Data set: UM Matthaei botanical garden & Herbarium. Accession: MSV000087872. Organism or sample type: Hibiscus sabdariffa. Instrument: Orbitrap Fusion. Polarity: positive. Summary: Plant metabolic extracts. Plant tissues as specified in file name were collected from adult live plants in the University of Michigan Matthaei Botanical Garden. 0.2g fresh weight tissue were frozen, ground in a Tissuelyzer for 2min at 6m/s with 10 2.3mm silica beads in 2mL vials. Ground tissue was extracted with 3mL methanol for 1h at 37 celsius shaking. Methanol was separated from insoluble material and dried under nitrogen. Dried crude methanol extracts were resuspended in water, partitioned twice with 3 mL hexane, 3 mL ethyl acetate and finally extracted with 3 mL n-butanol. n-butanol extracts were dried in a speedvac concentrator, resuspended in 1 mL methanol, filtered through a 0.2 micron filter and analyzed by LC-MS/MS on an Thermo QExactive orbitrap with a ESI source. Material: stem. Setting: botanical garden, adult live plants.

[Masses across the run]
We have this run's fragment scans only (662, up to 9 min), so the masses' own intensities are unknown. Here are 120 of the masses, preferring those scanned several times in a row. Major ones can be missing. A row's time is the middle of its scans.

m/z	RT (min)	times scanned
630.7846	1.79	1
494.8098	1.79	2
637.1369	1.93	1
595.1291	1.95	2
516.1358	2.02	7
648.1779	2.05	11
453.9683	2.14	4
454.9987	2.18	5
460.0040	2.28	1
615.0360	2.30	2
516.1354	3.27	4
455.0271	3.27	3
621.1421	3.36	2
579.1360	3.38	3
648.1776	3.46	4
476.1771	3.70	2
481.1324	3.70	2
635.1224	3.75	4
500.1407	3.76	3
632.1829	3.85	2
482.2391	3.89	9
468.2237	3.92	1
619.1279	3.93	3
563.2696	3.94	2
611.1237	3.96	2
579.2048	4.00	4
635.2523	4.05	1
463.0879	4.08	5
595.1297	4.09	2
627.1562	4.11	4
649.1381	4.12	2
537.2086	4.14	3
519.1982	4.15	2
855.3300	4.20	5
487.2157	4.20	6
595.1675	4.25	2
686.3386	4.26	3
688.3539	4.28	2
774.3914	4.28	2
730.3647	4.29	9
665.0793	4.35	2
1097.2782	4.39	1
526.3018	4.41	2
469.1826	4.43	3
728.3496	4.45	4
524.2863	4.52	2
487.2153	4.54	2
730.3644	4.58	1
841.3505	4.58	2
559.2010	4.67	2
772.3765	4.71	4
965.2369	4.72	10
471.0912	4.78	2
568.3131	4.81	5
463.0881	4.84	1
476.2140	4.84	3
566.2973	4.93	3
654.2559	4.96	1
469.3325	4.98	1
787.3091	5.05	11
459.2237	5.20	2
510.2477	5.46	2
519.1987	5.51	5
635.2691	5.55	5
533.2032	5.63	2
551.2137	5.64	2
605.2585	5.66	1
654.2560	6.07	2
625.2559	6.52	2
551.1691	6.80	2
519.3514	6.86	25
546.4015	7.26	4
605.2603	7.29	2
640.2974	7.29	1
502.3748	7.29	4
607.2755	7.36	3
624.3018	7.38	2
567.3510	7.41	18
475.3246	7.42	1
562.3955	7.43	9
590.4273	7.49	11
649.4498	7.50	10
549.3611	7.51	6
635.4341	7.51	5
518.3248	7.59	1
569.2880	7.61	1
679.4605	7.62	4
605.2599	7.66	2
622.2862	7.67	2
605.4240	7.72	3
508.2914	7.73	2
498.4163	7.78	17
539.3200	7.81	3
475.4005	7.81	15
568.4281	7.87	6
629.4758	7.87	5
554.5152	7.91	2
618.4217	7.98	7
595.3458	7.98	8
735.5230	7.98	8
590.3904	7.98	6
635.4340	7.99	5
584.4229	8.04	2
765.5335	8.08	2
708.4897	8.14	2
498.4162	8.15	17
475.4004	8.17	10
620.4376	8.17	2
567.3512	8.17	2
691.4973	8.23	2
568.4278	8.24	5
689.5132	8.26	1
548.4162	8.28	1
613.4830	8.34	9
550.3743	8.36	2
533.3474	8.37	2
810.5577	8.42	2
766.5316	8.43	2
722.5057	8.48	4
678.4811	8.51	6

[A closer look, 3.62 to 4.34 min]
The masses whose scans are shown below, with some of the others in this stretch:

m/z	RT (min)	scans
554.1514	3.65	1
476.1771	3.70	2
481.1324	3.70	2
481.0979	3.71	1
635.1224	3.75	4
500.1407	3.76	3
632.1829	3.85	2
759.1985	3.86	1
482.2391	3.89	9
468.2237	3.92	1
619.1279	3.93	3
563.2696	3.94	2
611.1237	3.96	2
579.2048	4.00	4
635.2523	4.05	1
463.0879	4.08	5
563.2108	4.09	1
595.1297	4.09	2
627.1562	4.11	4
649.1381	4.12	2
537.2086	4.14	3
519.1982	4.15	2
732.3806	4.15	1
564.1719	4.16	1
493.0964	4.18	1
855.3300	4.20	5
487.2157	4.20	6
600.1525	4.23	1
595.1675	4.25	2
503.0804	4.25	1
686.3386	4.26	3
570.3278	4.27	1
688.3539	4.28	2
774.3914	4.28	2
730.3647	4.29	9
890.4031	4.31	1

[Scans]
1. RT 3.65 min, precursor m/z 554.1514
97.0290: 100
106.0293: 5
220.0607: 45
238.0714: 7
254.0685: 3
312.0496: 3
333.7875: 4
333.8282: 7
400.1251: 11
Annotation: Likely formula C24H27NO14 ([M+H]+, ion C24H28NO14+). Likely class: Organooxygen compounds.
Structure candidates for C24H27NO14 [M+H]+, most likely first:
  O=C(OCC1(O)COC(OC2C(Oc3ccc(O)c(C(=O)O)c3)OC(CO)C(O)C2O)C1O)c1cccnc1 (in silico) (17%)
  O=C(OCC1(O)COC(OC2C(Oc3ccc(C(=O)O)c(O)c3)OC(CO)C(O)C2O)C1O)c1cccnc1 (in silico) (3%)
  not listed (80%)
Peak formulas, by exact mass:
  m/z 97.0290 C5H5O2+
  m/z 106.0293 C6H4NO+
  m/z 220.0607 C11H10NO4+
  m/z 238.0714 C11H12NO5+
  m/z 400.1251 C17H22NO10+

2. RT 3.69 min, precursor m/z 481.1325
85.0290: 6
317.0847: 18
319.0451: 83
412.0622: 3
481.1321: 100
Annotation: Likely formula C22H24O12 ([M+H]+, ion C22H25O12+). A better scan would help confirm this.
Peak formulas, by exact mass:
  m/z 85.0290 C4H5O2+
  m/z 319.0451 C15H11O8+
  m/z 481.1321 C22H25O12+ precursor

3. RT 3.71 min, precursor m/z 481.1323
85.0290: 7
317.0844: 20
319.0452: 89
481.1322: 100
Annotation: Likely formula C22H24O12 ([M+H]+, ion C22H25O12+). A better scan would help confirm this.
Peak formulas, by exact mass:
  m/z 85.0290 C4H5O2+
  m/z 319.0452 C15H11O8+
  m/z 481.1322 C22H25O12+ precursor

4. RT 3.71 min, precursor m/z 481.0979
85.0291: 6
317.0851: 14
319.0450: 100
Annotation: Myricetin-3-O-galactoside, C21H20O13, [M+H]+, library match (level 2). SMILES c1c(O)cc(O)c2c(=O)c(OC3OC(CO)C(O)C(O)C3O)c(-c3cc(O)c(O)c(O)c3)oc12 Regioisomers cannot be ruled out by MS2.
Peak formulas, by exact mass:
  m/z 85.0291 C4H5O2+
  m/z 319.0450 C15H11O8+

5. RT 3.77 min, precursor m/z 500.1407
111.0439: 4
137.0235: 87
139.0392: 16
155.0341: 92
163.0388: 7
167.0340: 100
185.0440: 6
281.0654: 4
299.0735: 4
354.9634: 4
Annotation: Likely formula C21H22O13 ([M+NH4]+, ion C21H26NO13+).
Structure candidates for C21H22O13 [M+NH4]+, most likely first:
  O=C(O)Cc1c(O)cc(OC2OC(CO)C(O)C(O)C2O)cc1OC(=O)c1ccc(O)c(O)c1 (15%)
  O=C(O)Cc1c(O)cc(O)cc1OC1OC(COC(=O)c2ccc(O)c(O)c2)C(O)C(O)C1O (in silico) (4%)
  not listed (81%)
Peak formulas, by exact mass:
  m/z 137.0235 C7H5O3+
  m/z 139.0392 C7H7O3+
  m/z 155.0341 C7H7O4+
  m/z 163.0388 C9H7O3+
  m/z 167.0340 C8H7O4+
  m/z 185.0440 C8H9O5+

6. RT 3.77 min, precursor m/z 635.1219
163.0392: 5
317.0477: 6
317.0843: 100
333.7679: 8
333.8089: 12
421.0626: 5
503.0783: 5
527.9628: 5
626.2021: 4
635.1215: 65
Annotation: Likely formula C26H28O17 ([M+Na]+, ion C26H28NaO17+). Likely class: Flavonoids.
Structure candidates for C26H28O17 [M+Na]+, most likely first:
  O=c1c(OC2OCC(O)C(O)C2OC2OC(CO)C(O)C(O)C2O)c(-c2cc(O)c(O)c(O)c2)oc2cc(O)cc(O)c12 (13%)
  O=c1c(OC2OC(CO)C(O)C(O)C2OC2OC(CO)C(O)C2O)c(-c2cc(O)c(O)c(O)c2)oc2cc(O)cc(O)c12 (6%)
  O=c1c(OC2OC(CO)C(O)C(O)C2OC2OCC(O)C(O)C2O)c(-c2cc(O)c(O)c(O)c2)oc2cc(O)cc(O)c12 (6%)
  O=c1c(OC2OC(COC3OCC(O)C(O)C3O)C(O)C(O)C2O)c(-c2cc(O)c(O)c(O)c2)oc2cc(O)cc(O)c12 (5%)
  not listed (70%)
Peak formulas, by exact mass:
  m/z 163.0392 C9H7O3+
  m/z 317.0477 C10H14NaO10+
  m/z 317.0843 C11H18NaO9+
  m/z 421.0626 C15H17O14+
  m/z 503.0783 C21H20NaO13+
  m/z 635.1215 C26H28NaO17+ precursor

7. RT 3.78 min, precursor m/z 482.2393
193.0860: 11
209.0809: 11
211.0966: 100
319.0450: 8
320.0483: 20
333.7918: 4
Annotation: Likely formula C24H32O9 ([M+NH4]+, ion C24H36NO9+).
Peak formulas, by exact mass:
  m/z 193.0860 C11H13O3+
  m/z 209.0809 C11H13O4+
  m/z 211.0966 C11H15O4+

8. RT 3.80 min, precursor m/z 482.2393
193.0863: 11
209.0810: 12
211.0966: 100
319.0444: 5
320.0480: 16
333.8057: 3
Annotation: Likely formula C24H32O9 ([M+NH4]+, ion C24H36NO9+).
Peak formulas, by exact mass:
  m/z 193.0863 C11H13O3+
  m/z 209.0810 C11H13O4+
  m/z 211.0966 C11H15O4+

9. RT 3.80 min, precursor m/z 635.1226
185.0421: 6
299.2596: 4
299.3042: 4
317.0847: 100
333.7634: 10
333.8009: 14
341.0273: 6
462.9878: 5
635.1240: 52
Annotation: Likely formula C26H28O17 ([M+Na]+, ion C26H28NaO17+). Likely class: Flavonoids.
Structure candidates for C26H28O17 [M+Na]+, most likely first:
  O=c1c(OC2OCC(O)C(O)C2OC2OC(CO)C(O)C(O)C2O)c(-c2cc(O)c(O)c(O)c2)oc2cc(O)cc(O)c12 (13%)
  O=c1c(OC2OC(CO)C(O)C(O)C2OC2OC(CO)C(O)C2O)c(-c2cc(O)c(O)c(O)c2)oc2cc(O)cc(O)c12 (6%)
  O=c1c(OC2OC(CO)C(O)C(O)C2OC2OCC(O)C(O)C2O)c(-c2cc(O)c(O)c(O)c2)oc2cc(O)cc(O)c12 (6%)
  O=c1c(OC2OC(COC3OCC(O)C(O)C3O)C(O)C(O)C2O)c(-c2cc(O)c(O)c(O)c2)oc2cc(O)cc(O)c12 (5%)
  not listed (70%)
Peak formulas, by exact mass:
  m/z 185.0421 C6H10NaO5+
  m/z 317.0847 C11H18NaO9+
  m/z 341.0273 C15H10NaO8+
  m/z 635.1240 C26H28NaO17+ precursor

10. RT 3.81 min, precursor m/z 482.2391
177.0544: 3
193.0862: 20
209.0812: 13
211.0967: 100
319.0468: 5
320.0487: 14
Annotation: Likely formula C24H32O9 ([M+NH4]+, ion C24H36NO9+).
Peak formulas, by exact mass:
  m/z 193.0862 C11H13O3+
  m/z 209.0812 C11H13O4+
  m/z 211.0967 C11H15O4+

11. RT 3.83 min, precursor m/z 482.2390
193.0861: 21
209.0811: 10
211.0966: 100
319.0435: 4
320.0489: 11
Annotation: Likely formula C24H32O9 ([M+NH4]+, ion C24H36NO9+).
Peak formulas, by exact mass:
  m/z 193.0861 C11H13O3+
  m/z 209.0811 C11H13O4+
  m/z 211.0966 C11H15O4+

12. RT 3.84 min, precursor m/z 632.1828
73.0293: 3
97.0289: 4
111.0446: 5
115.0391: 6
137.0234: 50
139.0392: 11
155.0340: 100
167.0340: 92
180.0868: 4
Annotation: Likely formula C26H30O17 ([M+NH4]+, ion C26H34NO17+).
Peak formulas, by exact mass:
  m/z 111.0446 C6H7O2+
  m/z 115.0391 C5H7O3+
  m/z 137.0234 C7H5O3+
  m/z 139.0392 C7H7O3+
  m/z 155.0340 C7H7O4+
  m/z 167.0340 C8H7O4+

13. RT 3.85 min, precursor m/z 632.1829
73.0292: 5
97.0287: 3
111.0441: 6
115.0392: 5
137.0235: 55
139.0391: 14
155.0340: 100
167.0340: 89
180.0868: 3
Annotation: Likely formula C26H30O17 ([M+NH4]+, ion C26H34NO17+).
Peak formulas, by exact mass:
  m/z 73.0292 C3H5O2+
  m/z 111.0441 C6H7O2+
  m/z 115.0392 C5H7O3+
  m/z 137.0235 C7H5O3+
  m/z 139.0391 C7H7O3+
  m/z 155.0340 C7H7O4+
  m/z 167.0340 C8H7O4+

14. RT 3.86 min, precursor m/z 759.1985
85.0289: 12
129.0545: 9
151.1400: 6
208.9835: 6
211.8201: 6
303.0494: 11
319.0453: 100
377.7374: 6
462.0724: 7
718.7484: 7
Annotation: Likely formula C32H38O21 ([M+H]+, ion C32H39O21+). Likely class: Flavonoids.
Structure candidates for C32H38O21 [M+H]+, most likely first:
  CC1OC(Oc2c(-c3cc(O)c(OC4OCC(O)C(O)C4O)c(O)c3)oc3cc(O)cc(O)c3c2=O)C(OC2OC(CO)C(O)C(O)C2O)C(O)C1O (14%)
  CC1OC(OCC2OC(Oc3c(-c4cc(O)c(O)c(O)c4)oc4cc(O)cc(O)c4c3=O)C(OC3OCC(O)C(O)C3O)C(O)C2O)C(O)C(O)C1O (11%)
  not listed (75%)
Peak formulas, by exact mass:
  m/z 85.0289 C4H5O2+
  m/z 129.0545 C6H9O3+
  m/z 303.0494 C15H11O7+
  m/z 319.0453 C15H11O8+

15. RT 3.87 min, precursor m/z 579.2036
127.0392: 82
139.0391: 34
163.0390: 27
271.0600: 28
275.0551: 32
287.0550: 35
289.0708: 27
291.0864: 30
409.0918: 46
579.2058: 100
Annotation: Best ion formula, uncertain: C26H36NaO13+.
Peak formulas, by exact mass:
  m/z 127.0392 C6H7O3+
  m/z 139.0391 C7H7O3+
  m/z 163.0390 C9H7O3+
  m/z 271.0600 C15H11O5+
  m/z 275.0551 C14H11O6+
  m/z 287.0550 C15H11O6+
  m/z 289.0708 C15H13O6+
  m/z 291.0864 C15H15O6+
  m/z 579.2058 C26H36NaO13+ precursor

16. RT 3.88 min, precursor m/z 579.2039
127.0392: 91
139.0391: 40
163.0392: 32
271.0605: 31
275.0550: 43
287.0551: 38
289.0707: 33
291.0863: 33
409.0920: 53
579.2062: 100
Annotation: Best ion formula, uncertain: C26H36NaO13+.
Peak formulas, by exact mass:
  m/z 127.0392 C6H7O3+
  m/z 139.0391 C7H7O3+
  m/z 163.0392 C9H7O3+
  m/z 271.0605 C15H11O5+
  m/z 275.0550 C14H11O6+
  m/z 287.0551 C15H11O6+
  m/z 289.0707 C15H13O6+
  m/z 291.0863 C15H15O6+
  m/z 579.2062 C26H36NaO13+ precursor

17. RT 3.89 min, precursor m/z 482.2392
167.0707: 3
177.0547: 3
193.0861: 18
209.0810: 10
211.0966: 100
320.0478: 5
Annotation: Likely formula C24H32O9 ([M+NH4]+, ion C24H36NO9+).
Peak formulas, by exact mass:
  m/z 193.0861 C11H13O3+
  m/z 209.0810 C11H13O4+
  m/z 211.0966 C11H15O4+

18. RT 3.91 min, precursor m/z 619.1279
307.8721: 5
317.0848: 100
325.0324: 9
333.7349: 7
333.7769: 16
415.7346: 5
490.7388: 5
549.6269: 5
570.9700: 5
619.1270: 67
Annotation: Likely formula C26H28O16 ([M+Na]+, ion C26H28NaO16+).
Structure candidates for C26H28O16 [M+Na]+, most likely first:
  O=c1c(OC2OC(COC3OCC(O)(CO)C3O)C(O)C(O)C2O)c(-c2ccc(O)c(O)c2)oc2cc(O)cc(O)c12 (6%)
  O=c1c(O)c(-c2ccc(O)c(O)c2)oc2cc(OC3OC(CO)C(O)C(OC4OCC(O)C(O)C4O)C3O)cc(O)c12 (5%)
  Quercetin 3-sambubioside, O=c1c(OC2OC(CO)C(O)C(O)C2OC2OCC(O)C(O)C2O)c(-c2ccc(O)c(O)c2)oc2cc(O)cc(O)c12 (5%)
  Quercetin-3-O-vicianoside, O=c1c(OC2OC(COC3OCC(O)C(O)C3O)C(O)C(O)C2O)c(-c2ccc(O)c(O)c2)oc2cc(O)cc(O)c12 (4%)
  O=c1c(O)c(-c2ccc(O)c(O)c2)oc2cc(OC3OC(COC4OCC(O)C(O)C4O)C(O)C(O)C3O)cc(O)c12 (4%)
  not listed (76%)
Peak formulas, by exact mass:
  m/z 317.0848 C11H18NaO9+
  m/z 325.0324 C15H10NaO7+
  m/z 619.1270 C26H28NaO16+ precursor

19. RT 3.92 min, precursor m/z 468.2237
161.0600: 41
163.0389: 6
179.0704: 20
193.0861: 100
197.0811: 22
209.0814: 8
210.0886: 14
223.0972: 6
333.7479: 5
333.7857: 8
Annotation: Likely formula C23H30O9 ([M+NH4]+, ion C23H34NO9+).
Structure candidates for C23H30O9 [M+NH4]+, most likely first:
  COc1cc(C(OC)C(CO)Oc2c(OC)cc(C=CCO)cc2OC)cc(OC)c1O (in silico) (5%)
  COc1cc(CC(O)C(CO)Oc2c(OC)cc(C=CCO)cc2OC)cc(OC)c1O (4%)
  COCC=Cc1cc(OC)c(OC(CO)C(O)c2cc(OC)c(O)c(OC)c2)c(OC)c1 (in silico) (4%)
  not listed (87%)
Peak formulas, by exact mass:
  m/z 161.0600 C10H9O2+
  m/z 163.0389 C9H7O3+
  m/z 179.0704 C10H11O3+
  m/z 193.0861 C11H13O3+
  m/z 197.0811 C10H13O4+
  m/z 209.0814 C11H13O4+
  m/z 210.0886 C11H14O4+•
  m/z 223.0972 C12H15O4+

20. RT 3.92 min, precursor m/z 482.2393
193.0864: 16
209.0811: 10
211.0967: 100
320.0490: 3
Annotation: Likely formula C24H32O9 ([M+NH4]+, ion C24H36NO9+).
Peak formulas, by exact mass:
  m/z 193.0864 C11H13O3+
  m/z 209.0811 C11H13O4+
  m/z 211.0967 C11H15O4+

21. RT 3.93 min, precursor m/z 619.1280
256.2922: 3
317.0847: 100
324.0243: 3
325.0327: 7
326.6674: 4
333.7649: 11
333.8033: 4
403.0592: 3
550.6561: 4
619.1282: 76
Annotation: The ion is C26H28NaO16+. A better scan would help confirm this.
Structure candidates for C26H28O16 [M+Na]+, most likely first:
  O=c1c(OC2OC(COC3OCC(O)(CO)C3O)C(O)C(O)C2O)c(-c2ccc(O)c(O)c2)oc2cc(O)cc(O)c12 (5%)
  O=c1c(O)c(-c2ccc(O)c(O)c2)oc2cc(OC3OC(CO)C(O)C(OC4OCC(O)C(O)C4O)C3O)cc(O)c12 (4%)
  Quercetin 3-sambubioside, O=c1c(OC2OC(CO)C(O)C(O)C2OC2OCC(O)C(O)C2O)c(-c2ccc(O)c(O)c2)oc2cc(O)cc(O)c12 (4%)
  Quercetin-3-O-vicianoside, O=c1c(OC2OC(COC3OCC(O)C(O)C3O)C(O)C(O)C2O)c(-c2ccc(O)c(O)c2)oc2cc(O)cc(O)c12 (3%)
  O=c1c(O)c(-c2ccc(O)c(O)c2)oc2cc(OC3OC(COC4OCC(O)C(O)C4O)C(O)C(O)C3O)cc(O)c12 (3%)
  not listed (81%)
Peak formulas, by exact mass:
  m/z 317.0847 C11H18NaO9+
  m/z 325.0327 C15H10NaO7+
  m/z 619.1282 C26H28NaO16+ precursor

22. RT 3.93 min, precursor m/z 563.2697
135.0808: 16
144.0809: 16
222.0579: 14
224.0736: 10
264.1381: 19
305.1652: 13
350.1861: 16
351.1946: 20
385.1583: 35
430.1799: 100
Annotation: Likely formula C31H38N4O4S ([M+H]+, ion C31H39N4O4S+). Likely class: Carboxylic acids and derivatives.
Structure candidates for C31H38N4O4S [M+H]+, most likely first:
  Cc1cc(O)cc(C)c1CC(N)C(=O)NC1CCN(S(C)(=O)=O)c2ccc(CN3CCc4ccccc4C3)cc21 (11%)
  not listed (89%)
Peak formulas, by exact mass:
  m/z 135.0808 C9H11O+
  m/z 144.0809 C10H10N+
  m/z 222.0579 C11H12NO2S+
  m/z 224.0736 C11H14NO2S+
  m/z 350.1861 C21H24N3O2+
  m/z 430.1799 C22H28N3O4S+

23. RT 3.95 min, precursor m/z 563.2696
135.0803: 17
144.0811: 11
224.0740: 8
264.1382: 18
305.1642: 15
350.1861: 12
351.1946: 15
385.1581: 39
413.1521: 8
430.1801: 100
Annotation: Likely formula C31H38N4O4S ([M+H]+, ion C31H39N4O4S+).
Structure candidates for C31H38N4O4S [M+H]+, most likely first:
  Cc1cc(O)cc(C)c1CC(N)C(=O)NC1CCN(S(C)(=O)=O)c2ccc(CN3CCc4ccccc4C3)cc21 (11%)
  not listed (89%)
Peak formulas, by exact mass:
  m/z 135.0803 C9H11O+
  m/z 144.0811 C10H10N+
  m/z 224.0740 C11H14NO2S+
  m/z 350.1861 C21H24N3O2+
  m/z 430.1801 C22H28N3O4S+

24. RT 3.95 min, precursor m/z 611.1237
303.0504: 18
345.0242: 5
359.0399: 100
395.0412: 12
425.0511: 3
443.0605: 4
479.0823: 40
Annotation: Likely formula C26H26O17 ([M+H]+, ion C26H27O17+).
Peak formulas, by exact mass:
  m/z 303.0504 C15H11O7+
  m/z 345.0242 C16H9O9+
  m/z 359.0399 C17H11O9+
  m/z 479.0823 C21H19O13+

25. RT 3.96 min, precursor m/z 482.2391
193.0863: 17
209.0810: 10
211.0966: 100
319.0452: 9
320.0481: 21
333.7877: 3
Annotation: Likely formula C24H32O9 ([M+NH4]+, ion C24H36NO9+).
Peak formulas, by exact mass:
  m/z 193.0863 C11H13O3+
  m/z 209.0810 C11H13O4+
  m/z 211.0966 C11H15O4+

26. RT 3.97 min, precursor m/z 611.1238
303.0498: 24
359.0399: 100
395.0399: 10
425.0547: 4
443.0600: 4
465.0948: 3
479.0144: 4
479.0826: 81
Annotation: Likely formula C26H26O17 ([M+H]+, ion C26H27O17+).
Peak formulas, by exact mass:
  m/z 303.0498 C15H11O7+
  m/z 359.0399 C17H11O9+
  m/z 425.0547 C14H17O15+
  m/z 479.0826 C21H19O13+

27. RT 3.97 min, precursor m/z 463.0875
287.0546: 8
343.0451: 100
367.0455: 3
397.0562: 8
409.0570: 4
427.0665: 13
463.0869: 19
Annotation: Likely formula C21H18O12 ([M+H]+, ion C21H19O12+).
Peak formulas, by exact mass:
  m/z 287.0546 C15H11O6+
  m/z 343.0451 C17H11O8+
  m/z 397.0562 C20H13O9+
  m/z 427.0665 C21H15O10+ (2 H2O lost)
  m/z 463.0869 C21H19O12+ precursor

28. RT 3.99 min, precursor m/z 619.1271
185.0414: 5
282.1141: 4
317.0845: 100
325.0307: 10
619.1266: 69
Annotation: [M+Na]+ of C26H28O16; a weak lead is Quercetin 3-sambubioside, O=c1c(OC2OC(CO)C(O)C(O)C2OC2OCC(O)C(O)C2O)c(-c2ccc(O)c(O)c2)oc2cc(O)cc(O)c12 or something close to it.
Structure candidates for C26H28O16 [M+Na]+, most likely first:
  Quercetin 3-sambubioside, O=c1c(OC2OC(CO)C(O)C(O)C2OC2OCC(O)C(O)C2O)c(-c2ccc(O)c(O)c2)oc2cc(O)cc(O)c12 (29%)
  Quercetin-3-O-vicianoside, O=c1c(OC2OC(COC3OCC(O)C(O)C3O)C(O)C(O)C2O)c(-c2ccc(O)c(O)c2)oc2cc(O)cc(O)c12 (5%)
  not listed (66%)
Peak formulas, by exact mass:
  m/z 185.0414 C6H10NaO5+
  m/z 317.0845 C11H18NaO9+
  m/z 325.0307 C15H10NaO7+
  m/z 619.1266 C26H28NaO16+ precursor

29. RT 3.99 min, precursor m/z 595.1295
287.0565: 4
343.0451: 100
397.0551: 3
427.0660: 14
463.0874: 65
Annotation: Best ion formula, uncertain: C26H27O16+.
Peak formulas, by exact mass:
  m/z 287.0565 C15H11O6+
  m/z 343.0451 C17H11O8+
  m/z 427.0660 C21H15O10+
  m/z 463.0874 C21H19O12+

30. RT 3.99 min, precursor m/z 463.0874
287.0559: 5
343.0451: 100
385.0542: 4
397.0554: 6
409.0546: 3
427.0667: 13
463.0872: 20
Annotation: The ion is C21H19O12+.
Peak formulas, by exact mass:
  m/z 287.0559 C15H11O6+
  m/z 343.0451 C17H11O8+
  m/z 397.0554 C20H13O9+
  m/z 427.0667 C21H15O10+ (2 H2O lost)
  m/z 463.0872 C21H19O12+ precursor

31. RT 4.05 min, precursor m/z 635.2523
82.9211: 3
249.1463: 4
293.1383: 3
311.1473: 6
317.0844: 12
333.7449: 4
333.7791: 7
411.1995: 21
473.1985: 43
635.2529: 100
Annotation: Likely formula C26H44O16 ([M+Na]+, ion C26H44NaO16+).
Structure candidates for C26H44O16 [M+Na]+, most likely first:
  CC(CC=CCC(C)C(CC(=O)O)OC1OC(CO)C(O)C(O)C1O)C(CC(=O)O)OC1OC(CO)C(O)C(O)C1O (18%)
  not listed (82%)
Peak formulas, by exact mass:
  m/z 249.1463 C13H22NaO3+
  m/z 293.1383 C16H21O5+
  m/z 311.1473 C14H24NaO6+
  m/z 317.0844 C11H18NaO9+
  m/z 411.1995 C19H32NaO8+
  m/z 473.1985 C20H34NaO11+
  m/z 635.2529 C26H44NaO16+ precursor

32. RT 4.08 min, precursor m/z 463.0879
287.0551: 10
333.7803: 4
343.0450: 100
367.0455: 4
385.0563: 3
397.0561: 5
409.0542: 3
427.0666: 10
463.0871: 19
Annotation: Likely formula C21H18O12 ([M+H]+, ion C21H19O12+).
Peak formulas, by exact mass:
  m/z 287.0551 C15H11O6+
  m/z 343.0450 C17H11O8+
  m/z 397.0561 C20H13O9+
  m/z 427.0666 C21H15O10+ (2 H2O lost)
  m/z 463.0871 C21H19O12+ precursor

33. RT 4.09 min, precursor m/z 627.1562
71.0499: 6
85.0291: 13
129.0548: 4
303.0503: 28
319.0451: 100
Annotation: The ion is C27H31O17+. Likely class: Flavonoids.
Peak formulas, by exact mass:
  m/z 71.0499 C4H7O+
  m/z 85.0291 C4H5O2+
  m/z 303.0503 C15H11O7+
  m/z 319.0451 C15H11O8+

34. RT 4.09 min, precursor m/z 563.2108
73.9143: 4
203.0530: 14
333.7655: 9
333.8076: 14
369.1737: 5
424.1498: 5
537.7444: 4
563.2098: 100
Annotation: Best ion formula, uncertain: C26H36NaO12+. A better scan would help confirm this.

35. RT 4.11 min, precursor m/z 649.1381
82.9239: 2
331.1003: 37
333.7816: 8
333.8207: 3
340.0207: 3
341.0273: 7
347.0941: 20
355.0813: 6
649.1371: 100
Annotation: Likely formula C27H30O17 ([M+Na]+, ion C27H30NaO17+).
Peak formulas, by exact mass:
  m/z 331.1003 C12H20NaO9+
  m/z 341.0273 C15H10NaO8+
  m/z 347.0941 C12H20NaO10+
  m/z 355.0813 C19H15O7+
  m/z 649.1371 C27H30NaO17+ precursor

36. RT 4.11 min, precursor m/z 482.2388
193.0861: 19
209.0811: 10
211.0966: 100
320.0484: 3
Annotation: Likely formula C24H32O9 ([M+NH4]+, ion C24H36NO9+).
Peak formulas, by exact mass:
  m/z 193.0861 C11H13O3+
  m/z 209.0811 C11H13O4+
  m/z 211.0966 C11H15O4+

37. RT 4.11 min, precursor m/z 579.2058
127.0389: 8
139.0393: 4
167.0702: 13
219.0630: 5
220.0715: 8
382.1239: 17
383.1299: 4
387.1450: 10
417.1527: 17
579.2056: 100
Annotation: Likely formula C26H36O13 ([M+Na]+, ion C26H36NaO13+). Likely class: Lignan glycosides.
Peak formulas, by exact mass:
  m/z 127.0389 C6H7O3+
  m/z 139.0393 C7H7O3+
  m/z 167.0702 C9H11O3+
  m/z 219.0630 C10H12NaO4+
  m/z 220.0715 C10H13NaO4+•
  m/z 382.1239 C16H23NaO9+•
  m/z 387.1450 C21H23O7+
  m/z 417.1527 C20H26NaO8+
  m/z 579.2056 C26H36NaO13+ precursor

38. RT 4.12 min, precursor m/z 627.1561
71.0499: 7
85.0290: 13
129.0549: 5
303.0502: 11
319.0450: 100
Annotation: Comes out with scan 35, and together they fit one molecule, C27H30O17, as [M+Na]+ there and [M+H]+ here. So this ion is probably C27H31O17+.
Peak formulas, by exact mass:
  m/z 71.0499 C4H7O+
  m/z 85.0290 C4H5O2+
  m/z 129.0549 C6H9O3+
  m/z 303.0502 C15H11O7+
  m/z 319.0450 C15H11O8+

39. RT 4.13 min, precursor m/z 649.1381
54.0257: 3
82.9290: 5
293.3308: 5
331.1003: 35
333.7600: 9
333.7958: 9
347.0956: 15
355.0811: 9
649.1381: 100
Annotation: Best ion formula, uncertain: C27H30NaO17+.
Structure candidates for C27H30O17 [M+Na]+, most likely first:
  myricetin-3-rutinoside, CC1OC(OCC2OC(Oc3c(-c4cc(O)c(O)c(O)c4)oc4cc(O)cc(O)c4c3=O)C(O)C(O)C2O)C(O)C(O)C1O (20%)
  myricetin-O-hexosyl-deoxyhexoside, CC1OC(OC2C(Oc3c(-c4cc(O)c(O)c(O)c4)oc4cc(O)cc(O)c4c3=O)OC(CO)C(O)C2O)C(O)C(O)C1O (7%)
  myricetin 3-O-[beta-glucosyl-(1->2)-rhamnoside], CC1OC(Oc2c(-c3cc(O)c(O)c(O)c3)oc3cc(O)cc(O)c3c2=O)C(OC2OC(CO)C(O)C(O)C2O)C(O)C1O (4%)
  CC1OC(Oc2cc(-c3oc4cc(O)cc(O)c4c(=O)c3O)cc(O)c2O)C(O)C(OC2OC(CO)C(O)C(O)C2O)C1O (3%)
  CC1OC(OCC2OC(Oc3cc(O)c4c(=O)c(O)c(-c5cc(O)c(O)c(O)c5)oc4c3)C(O)C(O)C2O)C(O)C(O)C1O (3%)
  not listed (63%)
Peak formulas, by exact mass:
  m/z 331.1003 C12H20NaO9+
  m/z 347.0956 C12H20NaO10+
  m/z 649.1381 C27H30NaO17+ precursor

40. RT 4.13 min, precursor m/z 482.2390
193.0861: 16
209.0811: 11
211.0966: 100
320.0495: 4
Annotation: Likely formula C24H32O9 ([M+NH4]+, ion C24H36NO9+).
Peak formulas, by exact mass:
  m/z 193.0861 C11H13O3+
  m/z 209.0811 C11H13O4+
  m/z 211.0966 C11H15O4+

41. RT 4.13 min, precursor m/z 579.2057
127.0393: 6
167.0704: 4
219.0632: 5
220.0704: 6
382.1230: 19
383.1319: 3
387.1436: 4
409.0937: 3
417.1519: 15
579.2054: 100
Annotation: Likely formula C26H36O13 ([M+Na]+, ion C26H36NaO13+). Likely class: Lignan glycosides.
Peak formulas, by exact mass:
  m/z 127.0393 C6H7O3+
  m/z 167.0704 C9H11O3+
  m/z 219.0632 C10H12NaO4+
  m/z 220.0704 C10H13NaO4+•
  m/z 382.1230 C16H23NaO9+•
  m/z 383.1319 C16H24NaO9+
  m/z 409.0937 C13H22NaO13+
  m/z 417.1519 C20H26NaO8+
  m/z 579.2054 C26H36NaO13+ precursor

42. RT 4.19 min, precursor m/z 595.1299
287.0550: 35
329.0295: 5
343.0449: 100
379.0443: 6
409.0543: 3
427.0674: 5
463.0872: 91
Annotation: Best ion formula, uncertain: C26H27O16+.
Peak formulas, by exact mass:
  m/z 287.0550 C15H11O6+
  m/z 329.0295 C16H9O8+
  m/z 343.0449 C17H11O8+
  m/z 427.0674 C21H15O10+
  m/z 463.0872 C21H19O12+

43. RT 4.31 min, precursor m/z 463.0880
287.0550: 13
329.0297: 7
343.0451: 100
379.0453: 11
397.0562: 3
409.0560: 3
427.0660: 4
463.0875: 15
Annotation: Likely formula C21H18O12 ([M+H]+, ion C21H19O12+).
Peak formulas, by exact mass:
  m/z 287.0550 C15H11O6+
  m/z 329.0297 C16H9O8+
  m/z 343.0451 C17H11O8+
  m/z 379.0453 C20H11O8+
  m/z 463.0875 C21H19O12+ precursor

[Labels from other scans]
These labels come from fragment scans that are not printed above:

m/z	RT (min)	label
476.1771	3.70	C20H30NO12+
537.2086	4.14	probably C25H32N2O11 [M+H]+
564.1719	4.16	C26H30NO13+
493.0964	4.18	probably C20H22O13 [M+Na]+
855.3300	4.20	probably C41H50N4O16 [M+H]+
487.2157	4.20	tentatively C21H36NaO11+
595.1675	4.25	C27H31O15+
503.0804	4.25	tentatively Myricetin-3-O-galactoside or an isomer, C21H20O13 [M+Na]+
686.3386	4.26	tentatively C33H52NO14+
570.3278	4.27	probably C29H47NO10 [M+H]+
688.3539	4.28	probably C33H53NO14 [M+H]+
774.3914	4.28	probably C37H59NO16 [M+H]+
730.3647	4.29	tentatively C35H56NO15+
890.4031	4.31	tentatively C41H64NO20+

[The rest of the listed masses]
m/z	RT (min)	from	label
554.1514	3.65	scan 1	probably C24H27NO14 [M+H]+
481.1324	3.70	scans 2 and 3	probably C22H24O12 [M+H]+
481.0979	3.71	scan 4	putatively Myricetin-3-O-galactoside or an isomer, C21H20O13 [M+H]+
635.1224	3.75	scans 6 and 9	probably C26H28O17 [M+Na]+
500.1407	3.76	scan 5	probably C21H22O13 [M+NH4]+
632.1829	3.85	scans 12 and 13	probably C26H30O17 [M+NH4]+
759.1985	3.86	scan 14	probably C32H38O21 [M+H]+
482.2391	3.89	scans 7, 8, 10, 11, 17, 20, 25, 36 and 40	probably C24H32O9 [M+NH4]+
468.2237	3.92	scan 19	probably C23H30O9 [M+NH4]+
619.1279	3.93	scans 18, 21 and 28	tentatively Quercetin 3-sambubioside or an isomer, C26H28O16 [M+Na]+
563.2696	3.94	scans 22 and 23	probably C31H38N4O4S [M+H]+
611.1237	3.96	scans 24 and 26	probably C26H26O17 [M+H]+
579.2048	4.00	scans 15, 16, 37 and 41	probably C26H36O13 [M+Na]+
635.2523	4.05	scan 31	probably C26H44O16 [M+Na]+
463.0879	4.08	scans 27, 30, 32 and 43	probably C21H18O12 [M+H]+
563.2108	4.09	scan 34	tentatively C26H36NaO12+
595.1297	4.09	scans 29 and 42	tentatively C26H27O16+
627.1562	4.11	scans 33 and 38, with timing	probably [M+H]+ of the molecule that gives 649.1381 (C27H30O17)
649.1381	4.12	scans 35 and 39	probably C27H30O17 [M+Na]+
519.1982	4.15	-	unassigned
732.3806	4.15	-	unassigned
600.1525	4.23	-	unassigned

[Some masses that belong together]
- At 4.12 min, 2 masses probably come from one molecule, C27H30O17: 649.1381 [M+Na]+ and 627.1562 [M+H]+.